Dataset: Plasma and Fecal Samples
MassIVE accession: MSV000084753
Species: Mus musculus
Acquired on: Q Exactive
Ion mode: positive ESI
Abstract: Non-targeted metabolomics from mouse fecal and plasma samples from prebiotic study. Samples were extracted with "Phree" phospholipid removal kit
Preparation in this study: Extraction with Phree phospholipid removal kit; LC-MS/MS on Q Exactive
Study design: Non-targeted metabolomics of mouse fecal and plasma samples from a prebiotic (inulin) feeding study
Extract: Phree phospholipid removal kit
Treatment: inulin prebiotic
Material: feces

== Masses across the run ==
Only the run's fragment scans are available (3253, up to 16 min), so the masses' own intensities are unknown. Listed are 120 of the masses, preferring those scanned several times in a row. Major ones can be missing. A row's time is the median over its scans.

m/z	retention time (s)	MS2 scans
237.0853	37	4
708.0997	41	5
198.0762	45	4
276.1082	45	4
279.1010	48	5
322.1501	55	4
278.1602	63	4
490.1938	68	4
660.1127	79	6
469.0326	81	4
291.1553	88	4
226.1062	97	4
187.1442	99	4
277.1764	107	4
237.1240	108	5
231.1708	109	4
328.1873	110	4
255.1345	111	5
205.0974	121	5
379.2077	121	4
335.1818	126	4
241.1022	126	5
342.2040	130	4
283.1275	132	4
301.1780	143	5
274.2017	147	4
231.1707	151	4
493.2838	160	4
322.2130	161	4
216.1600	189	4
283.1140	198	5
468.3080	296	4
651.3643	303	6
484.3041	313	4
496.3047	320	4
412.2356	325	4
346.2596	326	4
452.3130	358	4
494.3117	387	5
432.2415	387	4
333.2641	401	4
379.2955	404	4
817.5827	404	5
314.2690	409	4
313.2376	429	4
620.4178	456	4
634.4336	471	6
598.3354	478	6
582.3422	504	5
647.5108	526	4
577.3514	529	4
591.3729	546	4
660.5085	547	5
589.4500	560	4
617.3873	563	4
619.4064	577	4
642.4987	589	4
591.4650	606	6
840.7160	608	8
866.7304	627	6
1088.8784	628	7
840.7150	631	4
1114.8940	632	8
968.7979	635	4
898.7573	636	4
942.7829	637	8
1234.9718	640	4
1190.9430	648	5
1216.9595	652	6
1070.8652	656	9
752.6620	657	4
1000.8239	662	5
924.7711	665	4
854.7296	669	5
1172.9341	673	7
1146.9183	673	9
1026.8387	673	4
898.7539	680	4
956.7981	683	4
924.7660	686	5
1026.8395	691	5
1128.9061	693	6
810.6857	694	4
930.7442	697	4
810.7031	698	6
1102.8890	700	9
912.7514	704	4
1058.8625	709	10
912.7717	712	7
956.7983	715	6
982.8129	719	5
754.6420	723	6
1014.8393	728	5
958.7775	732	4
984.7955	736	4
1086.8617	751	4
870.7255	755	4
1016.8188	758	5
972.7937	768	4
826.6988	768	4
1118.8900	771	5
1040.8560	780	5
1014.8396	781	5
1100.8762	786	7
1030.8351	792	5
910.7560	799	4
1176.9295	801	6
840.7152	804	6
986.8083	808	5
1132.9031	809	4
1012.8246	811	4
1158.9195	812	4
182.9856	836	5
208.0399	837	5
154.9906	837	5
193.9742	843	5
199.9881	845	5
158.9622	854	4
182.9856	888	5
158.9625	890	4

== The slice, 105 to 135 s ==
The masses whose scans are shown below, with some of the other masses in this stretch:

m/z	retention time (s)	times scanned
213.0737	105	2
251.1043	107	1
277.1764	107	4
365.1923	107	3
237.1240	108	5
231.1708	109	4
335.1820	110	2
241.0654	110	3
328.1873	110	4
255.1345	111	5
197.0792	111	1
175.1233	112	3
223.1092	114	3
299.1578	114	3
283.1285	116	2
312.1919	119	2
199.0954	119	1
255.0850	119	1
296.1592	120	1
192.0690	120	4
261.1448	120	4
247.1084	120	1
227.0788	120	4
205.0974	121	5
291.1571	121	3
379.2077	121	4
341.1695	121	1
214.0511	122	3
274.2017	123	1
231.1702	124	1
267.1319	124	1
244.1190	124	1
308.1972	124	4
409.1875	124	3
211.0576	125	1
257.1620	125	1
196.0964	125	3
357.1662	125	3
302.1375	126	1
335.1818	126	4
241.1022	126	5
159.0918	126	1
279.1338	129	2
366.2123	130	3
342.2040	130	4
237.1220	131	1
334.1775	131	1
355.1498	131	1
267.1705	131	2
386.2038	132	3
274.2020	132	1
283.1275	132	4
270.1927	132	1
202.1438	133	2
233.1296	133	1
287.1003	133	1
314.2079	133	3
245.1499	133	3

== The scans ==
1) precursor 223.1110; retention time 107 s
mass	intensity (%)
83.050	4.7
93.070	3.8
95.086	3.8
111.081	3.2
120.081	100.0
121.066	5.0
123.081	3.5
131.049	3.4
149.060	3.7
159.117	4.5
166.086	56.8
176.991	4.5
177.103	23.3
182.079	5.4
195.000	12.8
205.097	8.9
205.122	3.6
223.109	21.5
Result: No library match. No formula scored well. Fragments with one fitting formula: 121.066 C8H9O+.

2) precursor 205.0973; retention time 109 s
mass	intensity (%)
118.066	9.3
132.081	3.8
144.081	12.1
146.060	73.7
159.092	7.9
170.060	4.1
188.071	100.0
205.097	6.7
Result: Putatively Tryptophan (C11H12N2O2, [M+H]+): NC(Cc1c[nH]c2ccccc12)C(=O)O Alternative with the same formula: O=C(O)CNCc1c[nH]c2ccccc12.

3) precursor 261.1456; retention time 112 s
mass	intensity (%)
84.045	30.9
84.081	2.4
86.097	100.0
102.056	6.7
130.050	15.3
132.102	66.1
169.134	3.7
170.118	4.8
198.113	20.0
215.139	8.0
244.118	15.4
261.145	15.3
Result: Level 2: gamma-Glutamylleucine | C11H20N2O5 | [M+H]+ | CC(C)CC(N=C(O)CCC(N)C(=O)O)C(=O)O A positional isomer or stereoisomer could give the same spectrum.

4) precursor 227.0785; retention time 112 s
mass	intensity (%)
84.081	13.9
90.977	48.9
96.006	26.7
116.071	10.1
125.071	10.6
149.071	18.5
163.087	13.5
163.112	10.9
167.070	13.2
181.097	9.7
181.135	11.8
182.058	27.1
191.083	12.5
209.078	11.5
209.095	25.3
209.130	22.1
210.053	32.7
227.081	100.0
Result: Elutes with scan 2, and the two masses fit one molecule, C11H12N2O2, as [M+H]+ there and [M+Na]+ here. So this ion is probably C11H12N2NaO2+.

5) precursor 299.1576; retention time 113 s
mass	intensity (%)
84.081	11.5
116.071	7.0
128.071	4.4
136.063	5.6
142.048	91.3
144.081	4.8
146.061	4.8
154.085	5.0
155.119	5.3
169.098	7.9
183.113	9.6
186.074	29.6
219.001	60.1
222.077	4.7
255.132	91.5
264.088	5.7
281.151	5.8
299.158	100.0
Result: Ion formula C12H24N2NaO5+; adduct and structure open. This ion alone may not settle the call. (p = 0.93)

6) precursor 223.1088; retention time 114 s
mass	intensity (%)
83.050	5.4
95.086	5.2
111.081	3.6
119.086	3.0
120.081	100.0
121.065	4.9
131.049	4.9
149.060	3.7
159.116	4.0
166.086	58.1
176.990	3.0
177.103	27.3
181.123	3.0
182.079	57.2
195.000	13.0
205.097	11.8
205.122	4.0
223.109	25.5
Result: Ion formula C11H15N2O3+; adduct and structure open. (p = 1.00)

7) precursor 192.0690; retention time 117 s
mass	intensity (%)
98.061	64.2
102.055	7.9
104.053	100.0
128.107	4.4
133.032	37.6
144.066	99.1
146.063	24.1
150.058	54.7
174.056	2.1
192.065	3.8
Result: [M+H]+ of N-acetyl-dl-methionine (C7H13NO3S); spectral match. CSCCC(NC(C)=O)C(=O)O The isomer CCCC(=O)NC(CS)C(=O)O fits about as well.

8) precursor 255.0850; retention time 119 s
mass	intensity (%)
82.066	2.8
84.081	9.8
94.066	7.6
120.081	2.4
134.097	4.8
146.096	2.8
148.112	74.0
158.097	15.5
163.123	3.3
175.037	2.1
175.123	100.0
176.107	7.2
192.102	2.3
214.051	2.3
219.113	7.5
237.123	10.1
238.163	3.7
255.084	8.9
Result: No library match. No formula scored well. Fragments with one fitting formula: 94.066 C6H8N+, 84.081 C5H10N+.

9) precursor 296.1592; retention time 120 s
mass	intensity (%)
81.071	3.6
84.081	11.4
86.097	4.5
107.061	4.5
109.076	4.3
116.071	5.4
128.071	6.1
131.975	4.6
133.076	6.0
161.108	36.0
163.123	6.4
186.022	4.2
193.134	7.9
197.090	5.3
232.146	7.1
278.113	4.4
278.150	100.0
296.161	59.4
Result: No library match. Ranked ion formulas (unconfirmed): C14H22N3O4+, score 0.72. Top candidate: [M+H]+ of C14H21N3O4. Mass differences fit H2O to 278.150. Fragments with one fitting formula: 163.123 C10H15N2+, 161.108 C10H13N2+, 133.076 C8H9N2+, 128.071 C6H10NO2+, 84.081 C5H10N+.

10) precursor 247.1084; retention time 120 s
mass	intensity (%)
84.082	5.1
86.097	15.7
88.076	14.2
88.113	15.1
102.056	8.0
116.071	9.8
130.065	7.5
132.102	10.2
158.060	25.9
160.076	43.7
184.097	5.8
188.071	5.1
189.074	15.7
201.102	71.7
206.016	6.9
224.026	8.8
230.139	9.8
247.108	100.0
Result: Likely formula C13H14N2O3 ([M+H]+, ion C13H15N2O3+). (p = 0.83).
Chance of each structure for C13H14N2O3 [M+H]+: CC(=O)C(=O)NCCc1c[nH]c2ccc(O)cc12 (in silico) (0.06); CC(=O)N(C=O)CCc1c[nH]c2ccc(O)cc12 (in silico) (0.03); N-Acetyltryptophan, CC(=O)NC(Cc1c[nH]c2ccccc12)C(=O)O (0.03); none of these (0.88)

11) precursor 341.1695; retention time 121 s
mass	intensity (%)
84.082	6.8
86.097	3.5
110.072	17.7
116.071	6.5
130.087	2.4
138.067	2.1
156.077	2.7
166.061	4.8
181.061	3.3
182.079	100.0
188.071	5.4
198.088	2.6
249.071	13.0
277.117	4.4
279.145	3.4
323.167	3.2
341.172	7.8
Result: Best ion formula, uncertain: C16H25N2O6+. This ion alone may not settle the call. (p = 0.53)

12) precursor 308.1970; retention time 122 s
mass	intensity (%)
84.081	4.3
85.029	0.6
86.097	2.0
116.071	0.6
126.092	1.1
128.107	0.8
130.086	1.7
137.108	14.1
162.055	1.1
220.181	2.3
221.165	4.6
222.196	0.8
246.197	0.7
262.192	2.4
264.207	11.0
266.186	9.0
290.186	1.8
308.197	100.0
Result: Likely formula C16H25N3O3 ([M+H]+, ion C16H26N3O3+). (p = 0.94).
Chance of each structure for C16H25N3O3 [M+H]+: CC(=O)NC(CCCCNCCCc1cccnc1)C(=O)O (in silico) (0.15); CC(=O)NC(CCCCN=c1cc(C)n(C)c(C)c1)C(=O)O (in silico) (0.03); none of these (0.82)

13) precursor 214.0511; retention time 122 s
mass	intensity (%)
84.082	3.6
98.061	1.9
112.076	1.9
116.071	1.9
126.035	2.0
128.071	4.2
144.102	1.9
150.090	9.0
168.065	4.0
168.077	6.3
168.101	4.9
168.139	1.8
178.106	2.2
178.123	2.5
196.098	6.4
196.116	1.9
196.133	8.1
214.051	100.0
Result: Comes out with scan 7, and together they fit one molecule, C7H13NO3S, as [M+H]+ there and [M+Na]+ here. Peaks explained: 150.090 C7H13NNaO+, 128.071 C6H10NO2+, 84.082 C5H10N+. [M+Na]+ of C7H13NO3S, probably N-acetyl-dl-methionine, CSCCC(NC(C)=O)C(=O)O.

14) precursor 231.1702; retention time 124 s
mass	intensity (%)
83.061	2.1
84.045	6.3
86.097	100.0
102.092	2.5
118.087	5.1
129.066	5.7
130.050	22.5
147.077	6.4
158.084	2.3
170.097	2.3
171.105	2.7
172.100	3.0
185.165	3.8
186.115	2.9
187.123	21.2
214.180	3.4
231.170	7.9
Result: Likely formula C11H22N2O3 ([M+H]+, ion C11H23N2O3+). (p = 0.90). Likely class: Carboxylic acids and derivatives.
Chance of each structure for C11H22N2O3 [M+H]+: H-Ile-Val-OH, CCC(C)C(N)C(=O)NC(C(=O)O)C(C)C (0.08); Leucylvaline, CC(C)CC(N)C(=O)NC(C(=O)O)C(C)C (0.05); none of these (0.87)

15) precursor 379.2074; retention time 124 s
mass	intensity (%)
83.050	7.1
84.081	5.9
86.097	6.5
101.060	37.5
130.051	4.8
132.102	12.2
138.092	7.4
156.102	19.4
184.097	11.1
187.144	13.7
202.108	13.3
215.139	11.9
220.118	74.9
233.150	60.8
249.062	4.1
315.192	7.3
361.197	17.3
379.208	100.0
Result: Assigned ions: 233.150 C10H21N2O4+, 220.118 C9H18NO5+, 101.060 C5H9O2+. Likely formula C16H30N2O8 ([M+H]+, ion C16H31N2O8+). (p = 0.98)

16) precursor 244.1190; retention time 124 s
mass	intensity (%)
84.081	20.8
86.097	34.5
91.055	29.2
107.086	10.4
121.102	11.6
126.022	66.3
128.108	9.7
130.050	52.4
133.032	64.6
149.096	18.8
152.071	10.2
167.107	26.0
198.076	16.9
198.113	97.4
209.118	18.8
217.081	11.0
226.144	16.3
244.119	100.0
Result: This mass peaks at the same time as that of scan 3, and the two masses fit one molecule, C11H20N2O5, as [M+H]+ there and [M+H-NH3]+ here. Going by this scan only: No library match. No formula scored well. Fragments with one fitting formula: 130.050 C5H8NO3+, 107.086 C8H11+, 91.055 C7H7+, 86.097 C5H12N+, 84.081 C5H10N+.

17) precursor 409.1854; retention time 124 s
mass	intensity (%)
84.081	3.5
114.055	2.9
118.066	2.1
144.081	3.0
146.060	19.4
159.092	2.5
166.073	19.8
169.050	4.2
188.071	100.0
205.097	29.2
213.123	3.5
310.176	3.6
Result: This mass peaks at the same time as that of scan 2, and together they fit one molecule, C11H12N2O2, as [M+H]+ there and [2M+H]+ here. That would make the ion C22H25N4O4+.

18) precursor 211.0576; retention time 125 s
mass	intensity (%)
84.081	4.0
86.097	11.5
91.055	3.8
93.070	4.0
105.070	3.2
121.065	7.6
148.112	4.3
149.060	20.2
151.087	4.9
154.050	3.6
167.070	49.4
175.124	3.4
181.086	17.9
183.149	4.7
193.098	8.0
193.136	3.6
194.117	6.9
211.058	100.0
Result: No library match. No formula scored well. Fragments with one fitting formula: 154.050 C7H8NO3+.

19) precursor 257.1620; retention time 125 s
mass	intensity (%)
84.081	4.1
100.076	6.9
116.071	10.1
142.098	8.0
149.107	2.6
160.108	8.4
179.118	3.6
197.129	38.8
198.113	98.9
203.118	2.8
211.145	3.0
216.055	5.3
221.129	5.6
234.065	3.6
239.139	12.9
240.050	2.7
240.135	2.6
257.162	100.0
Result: Assigned ions: 198.113 C10H16NO3+, 197.129 C10H17N2O2+, 160.108 C6H14N3O2+, 116.071 C5H10NO2+. Likely formula C11H20N4O3 ([M+H]+, ion C11H21N4O3+). (p = 0.91).
Chance of each structure for C11H20N4O3 [M+H]+: N=C(N)NCCCCC(=O)N1CCCC1C(=O)O (in silico) (0.20); none of these (0.80)

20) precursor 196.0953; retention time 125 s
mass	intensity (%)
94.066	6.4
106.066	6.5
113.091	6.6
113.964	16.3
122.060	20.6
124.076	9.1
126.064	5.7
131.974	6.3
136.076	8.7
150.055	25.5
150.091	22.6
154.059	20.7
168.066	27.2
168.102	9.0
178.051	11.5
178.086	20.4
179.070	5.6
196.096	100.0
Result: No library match. No formula scored well. Mass differences fit NH3 to 179.070, H2O to 178.086. Fragments with one fitting formula: 136.076 C8H10NO+, 124.076 C7H10NO+, 122.060 C7H8NO+, 94.066 C6H8N+.

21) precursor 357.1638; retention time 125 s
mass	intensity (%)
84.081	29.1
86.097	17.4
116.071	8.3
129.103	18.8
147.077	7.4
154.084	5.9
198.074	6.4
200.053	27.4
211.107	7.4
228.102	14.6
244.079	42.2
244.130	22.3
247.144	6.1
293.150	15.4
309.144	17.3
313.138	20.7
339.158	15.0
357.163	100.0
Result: Likely formula C14H26N2O7 ([M+Na]+, ion C14H26N2NaO7+). This ion alone may not settle the call. (p = 0.89)

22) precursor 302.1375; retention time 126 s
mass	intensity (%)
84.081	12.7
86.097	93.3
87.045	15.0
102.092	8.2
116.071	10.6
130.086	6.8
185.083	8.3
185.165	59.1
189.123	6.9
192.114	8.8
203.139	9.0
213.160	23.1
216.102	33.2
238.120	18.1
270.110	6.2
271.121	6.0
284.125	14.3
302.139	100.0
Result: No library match. No formula scored well. Fragments with one fitting formula: 116.071 C5H10NO2+, 102.092 C5H12NO+, 87.045 C4H7O2+, 86.097 C5H12N+, 84.081 C5H10N+.

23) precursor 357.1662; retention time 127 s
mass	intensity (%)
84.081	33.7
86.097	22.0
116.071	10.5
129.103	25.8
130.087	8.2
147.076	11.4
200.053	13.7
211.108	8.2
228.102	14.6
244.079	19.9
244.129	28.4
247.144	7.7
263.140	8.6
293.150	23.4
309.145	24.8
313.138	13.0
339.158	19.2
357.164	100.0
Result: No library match. No formula scored well. Mass differences fit CH2O2 + H2O to 293.150, C6H10O4 to 211.108. Fragments with one fitting formula: 147.076 C5H11N2O3+, 129.103 C6H13N2O+, 116.071 C5H10NO2+, 86.097 C5H12N+, 84.081 C5H10N+.

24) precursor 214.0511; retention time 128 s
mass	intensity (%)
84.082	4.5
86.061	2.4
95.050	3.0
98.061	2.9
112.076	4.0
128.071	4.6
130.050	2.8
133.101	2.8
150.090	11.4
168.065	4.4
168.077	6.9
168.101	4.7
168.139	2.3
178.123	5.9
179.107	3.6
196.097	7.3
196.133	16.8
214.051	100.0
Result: Elutes with scan 7, and the two masses fit one molecule, C7H13NO3S, as [M+H]+ there and [M+Na]+ here. The ion is then C7H13NNaO3S+.

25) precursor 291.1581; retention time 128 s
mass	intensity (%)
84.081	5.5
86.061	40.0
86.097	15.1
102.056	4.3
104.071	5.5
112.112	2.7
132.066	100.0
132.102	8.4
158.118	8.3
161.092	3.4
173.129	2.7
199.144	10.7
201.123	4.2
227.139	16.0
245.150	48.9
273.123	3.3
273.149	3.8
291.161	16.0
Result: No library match. No formula scored well. Fragments with one fitting formula: 104.071 C4H10NO2+, 86.097 C5H12N+, 86.061 C4H8NO+, 84.081 C5H10N+.

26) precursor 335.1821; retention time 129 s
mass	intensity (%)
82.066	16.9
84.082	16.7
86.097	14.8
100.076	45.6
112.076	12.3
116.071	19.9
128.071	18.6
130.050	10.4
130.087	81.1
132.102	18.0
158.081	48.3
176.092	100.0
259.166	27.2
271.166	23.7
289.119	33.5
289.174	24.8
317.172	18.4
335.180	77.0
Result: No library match. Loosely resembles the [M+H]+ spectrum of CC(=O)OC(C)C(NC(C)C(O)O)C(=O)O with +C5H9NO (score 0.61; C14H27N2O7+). Ranked ion formulas (unconfirmed): C14H27N2O7+, score 0.90. Top candidate: [M+H]+ of C14H26N2O7. If C14H27N2O7+: assigned product ions: 176.092 C7H14NO4+, 158.081 C7H12NO3+, 130.087 C6H12NO2+. Mass differences fit H2O to 317.172, CH2O2 + H2O to 271.166, C8H13NO5 to 132.102.

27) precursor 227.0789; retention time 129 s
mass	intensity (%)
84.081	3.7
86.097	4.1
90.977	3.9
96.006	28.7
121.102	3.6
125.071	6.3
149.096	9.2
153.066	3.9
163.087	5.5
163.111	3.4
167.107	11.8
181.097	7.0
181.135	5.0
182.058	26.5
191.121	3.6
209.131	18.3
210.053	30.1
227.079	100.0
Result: This mass peaks at the same time as that of scan 2, and the two masses fit one molecule, C11H12N2O2, as [M+H]+ there and [M+Na]+ here. Tentatively Tryptophan, NC(Cc1c[nH]c2ccccc12)C(=O)O (C11H12N2O2, [M+Na]+). A better scan would help confirm this. (p = 0.52).
Chance of each structure for C11H12N2O2 [M+Na]+: Tryptophan, NC(Cc1c[nH]c2ccccc12)C(=O)O (0.52); none of these (0.48)

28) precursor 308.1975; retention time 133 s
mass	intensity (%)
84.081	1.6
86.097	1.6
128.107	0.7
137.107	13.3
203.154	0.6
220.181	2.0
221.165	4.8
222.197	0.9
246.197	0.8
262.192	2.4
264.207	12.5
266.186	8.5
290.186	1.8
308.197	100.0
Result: Likely formula C16H25N3O3 ([M+H]+, ion C16H26N3O3+). A better scan would help confirm this. (p = 0.85).
Chance of each structure for C16H25N3O3 [M+H]+: CC(=O)NC(CCCCNCCCc1cccnc1)C(=O)O (in silico) (0.13); CC(=O)NC(CCCCN=c1cc(C)n(C)c(C)c1)C(=O)O (in silico) (0.03); none of these (0.84)

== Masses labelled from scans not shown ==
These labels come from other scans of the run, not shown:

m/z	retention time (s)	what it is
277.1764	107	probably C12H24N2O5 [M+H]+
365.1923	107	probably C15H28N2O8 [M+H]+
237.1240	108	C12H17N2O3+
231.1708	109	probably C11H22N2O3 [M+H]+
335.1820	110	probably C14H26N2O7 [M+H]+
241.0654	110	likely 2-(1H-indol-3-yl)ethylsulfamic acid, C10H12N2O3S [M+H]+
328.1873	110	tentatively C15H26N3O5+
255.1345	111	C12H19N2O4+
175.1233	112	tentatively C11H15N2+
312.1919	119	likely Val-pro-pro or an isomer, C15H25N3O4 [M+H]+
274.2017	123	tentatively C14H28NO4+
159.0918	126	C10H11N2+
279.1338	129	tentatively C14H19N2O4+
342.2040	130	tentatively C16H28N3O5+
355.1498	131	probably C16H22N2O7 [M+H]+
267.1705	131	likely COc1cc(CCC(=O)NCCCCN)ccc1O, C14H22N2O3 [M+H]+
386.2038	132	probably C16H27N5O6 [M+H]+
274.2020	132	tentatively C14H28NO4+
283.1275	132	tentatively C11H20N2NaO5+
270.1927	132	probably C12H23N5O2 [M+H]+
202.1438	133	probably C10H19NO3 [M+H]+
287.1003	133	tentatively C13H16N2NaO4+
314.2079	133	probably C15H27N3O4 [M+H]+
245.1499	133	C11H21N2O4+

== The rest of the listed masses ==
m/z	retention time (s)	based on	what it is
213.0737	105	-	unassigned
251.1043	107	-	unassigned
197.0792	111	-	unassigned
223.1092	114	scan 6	C11H15N2O3+
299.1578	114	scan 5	probably C12H24N2NaO5+
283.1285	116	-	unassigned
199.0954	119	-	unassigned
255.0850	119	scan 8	unassigned
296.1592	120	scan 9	unassigned
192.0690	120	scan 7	putatively N-acetyl-dl-methionine or an isomer, C7H13NO3S [M+H]+
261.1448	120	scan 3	putatively gamma-Glutamylleucine or an isomer, C11H20N2O5 [M+H]+
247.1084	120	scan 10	probably C13H14N2O3 [M+H]+
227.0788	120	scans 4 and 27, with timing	probably [M+Na]+ of the molecule that gives 205.0974 (putatively Tryptophan or an isomer)
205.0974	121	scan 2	putatively Tryptophan or an isomer, C11H12N2O2 [M+H]+
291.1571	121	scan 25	unassigned
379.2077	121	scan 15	probably C16H30N2O8 [M+H]+
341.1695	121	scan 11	tentatively C16H25N2O6+
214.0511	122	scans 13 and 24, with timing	probably [M+Na]+ of the molecule that gives 192.0690 (putatively N-acetyl-dl-methionine or an isomer)
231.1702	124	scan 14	probably C11H22N2O3 [M+H]+
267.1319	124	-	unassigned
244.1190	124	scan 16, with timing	probably [M+H-NH3]+ of the molecule that gives 261.1448 (putatively gamma-Glutamylleucine or an isomer)
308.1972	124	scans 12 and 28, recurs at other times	probably C16H25N3O3 [M+H]+ (perhaps background, or a peak's tail)
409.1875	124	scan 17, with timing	probably [2M+H]+ of the molecule that gives 205.0974 (putatively Tryptophan or an isomer)
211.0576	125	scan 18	unassigned
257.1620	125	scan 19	probably C11H20N4O3 [M+H]+
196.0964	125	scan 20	unassigned
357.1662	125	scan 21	probably C14H26N2O7 [M+Na]+
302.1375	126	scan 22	unassigned
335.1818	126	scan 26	unassigned
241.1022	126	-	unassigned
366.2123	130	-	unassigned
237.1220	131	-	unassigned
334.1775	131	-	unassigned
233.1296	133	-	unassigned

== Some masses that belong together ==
- At 120 s, 2 masses probably come from one molecule, putatively N-acetyl-dl-methionine or an isomer (C7H13NO3S): 192.0690 [M+H]+ and 214.0511 [M+Na]+.
- At 120 s, 2 masses probably come from one molecule, putatively gamma-Glutamylleucine or an isomer (C11H20N2O5): 261.1448 [M+H]+ and 244.1190 [M+H-NH3]+.
- At 121 s, 3 masses probably come from one molecule, putatively Tryptophan or an isomer (C11H12N2O2): 205.0974 [M+H]+, 227.0788 [M+Na]+ and 409.1875 [2M+H]+.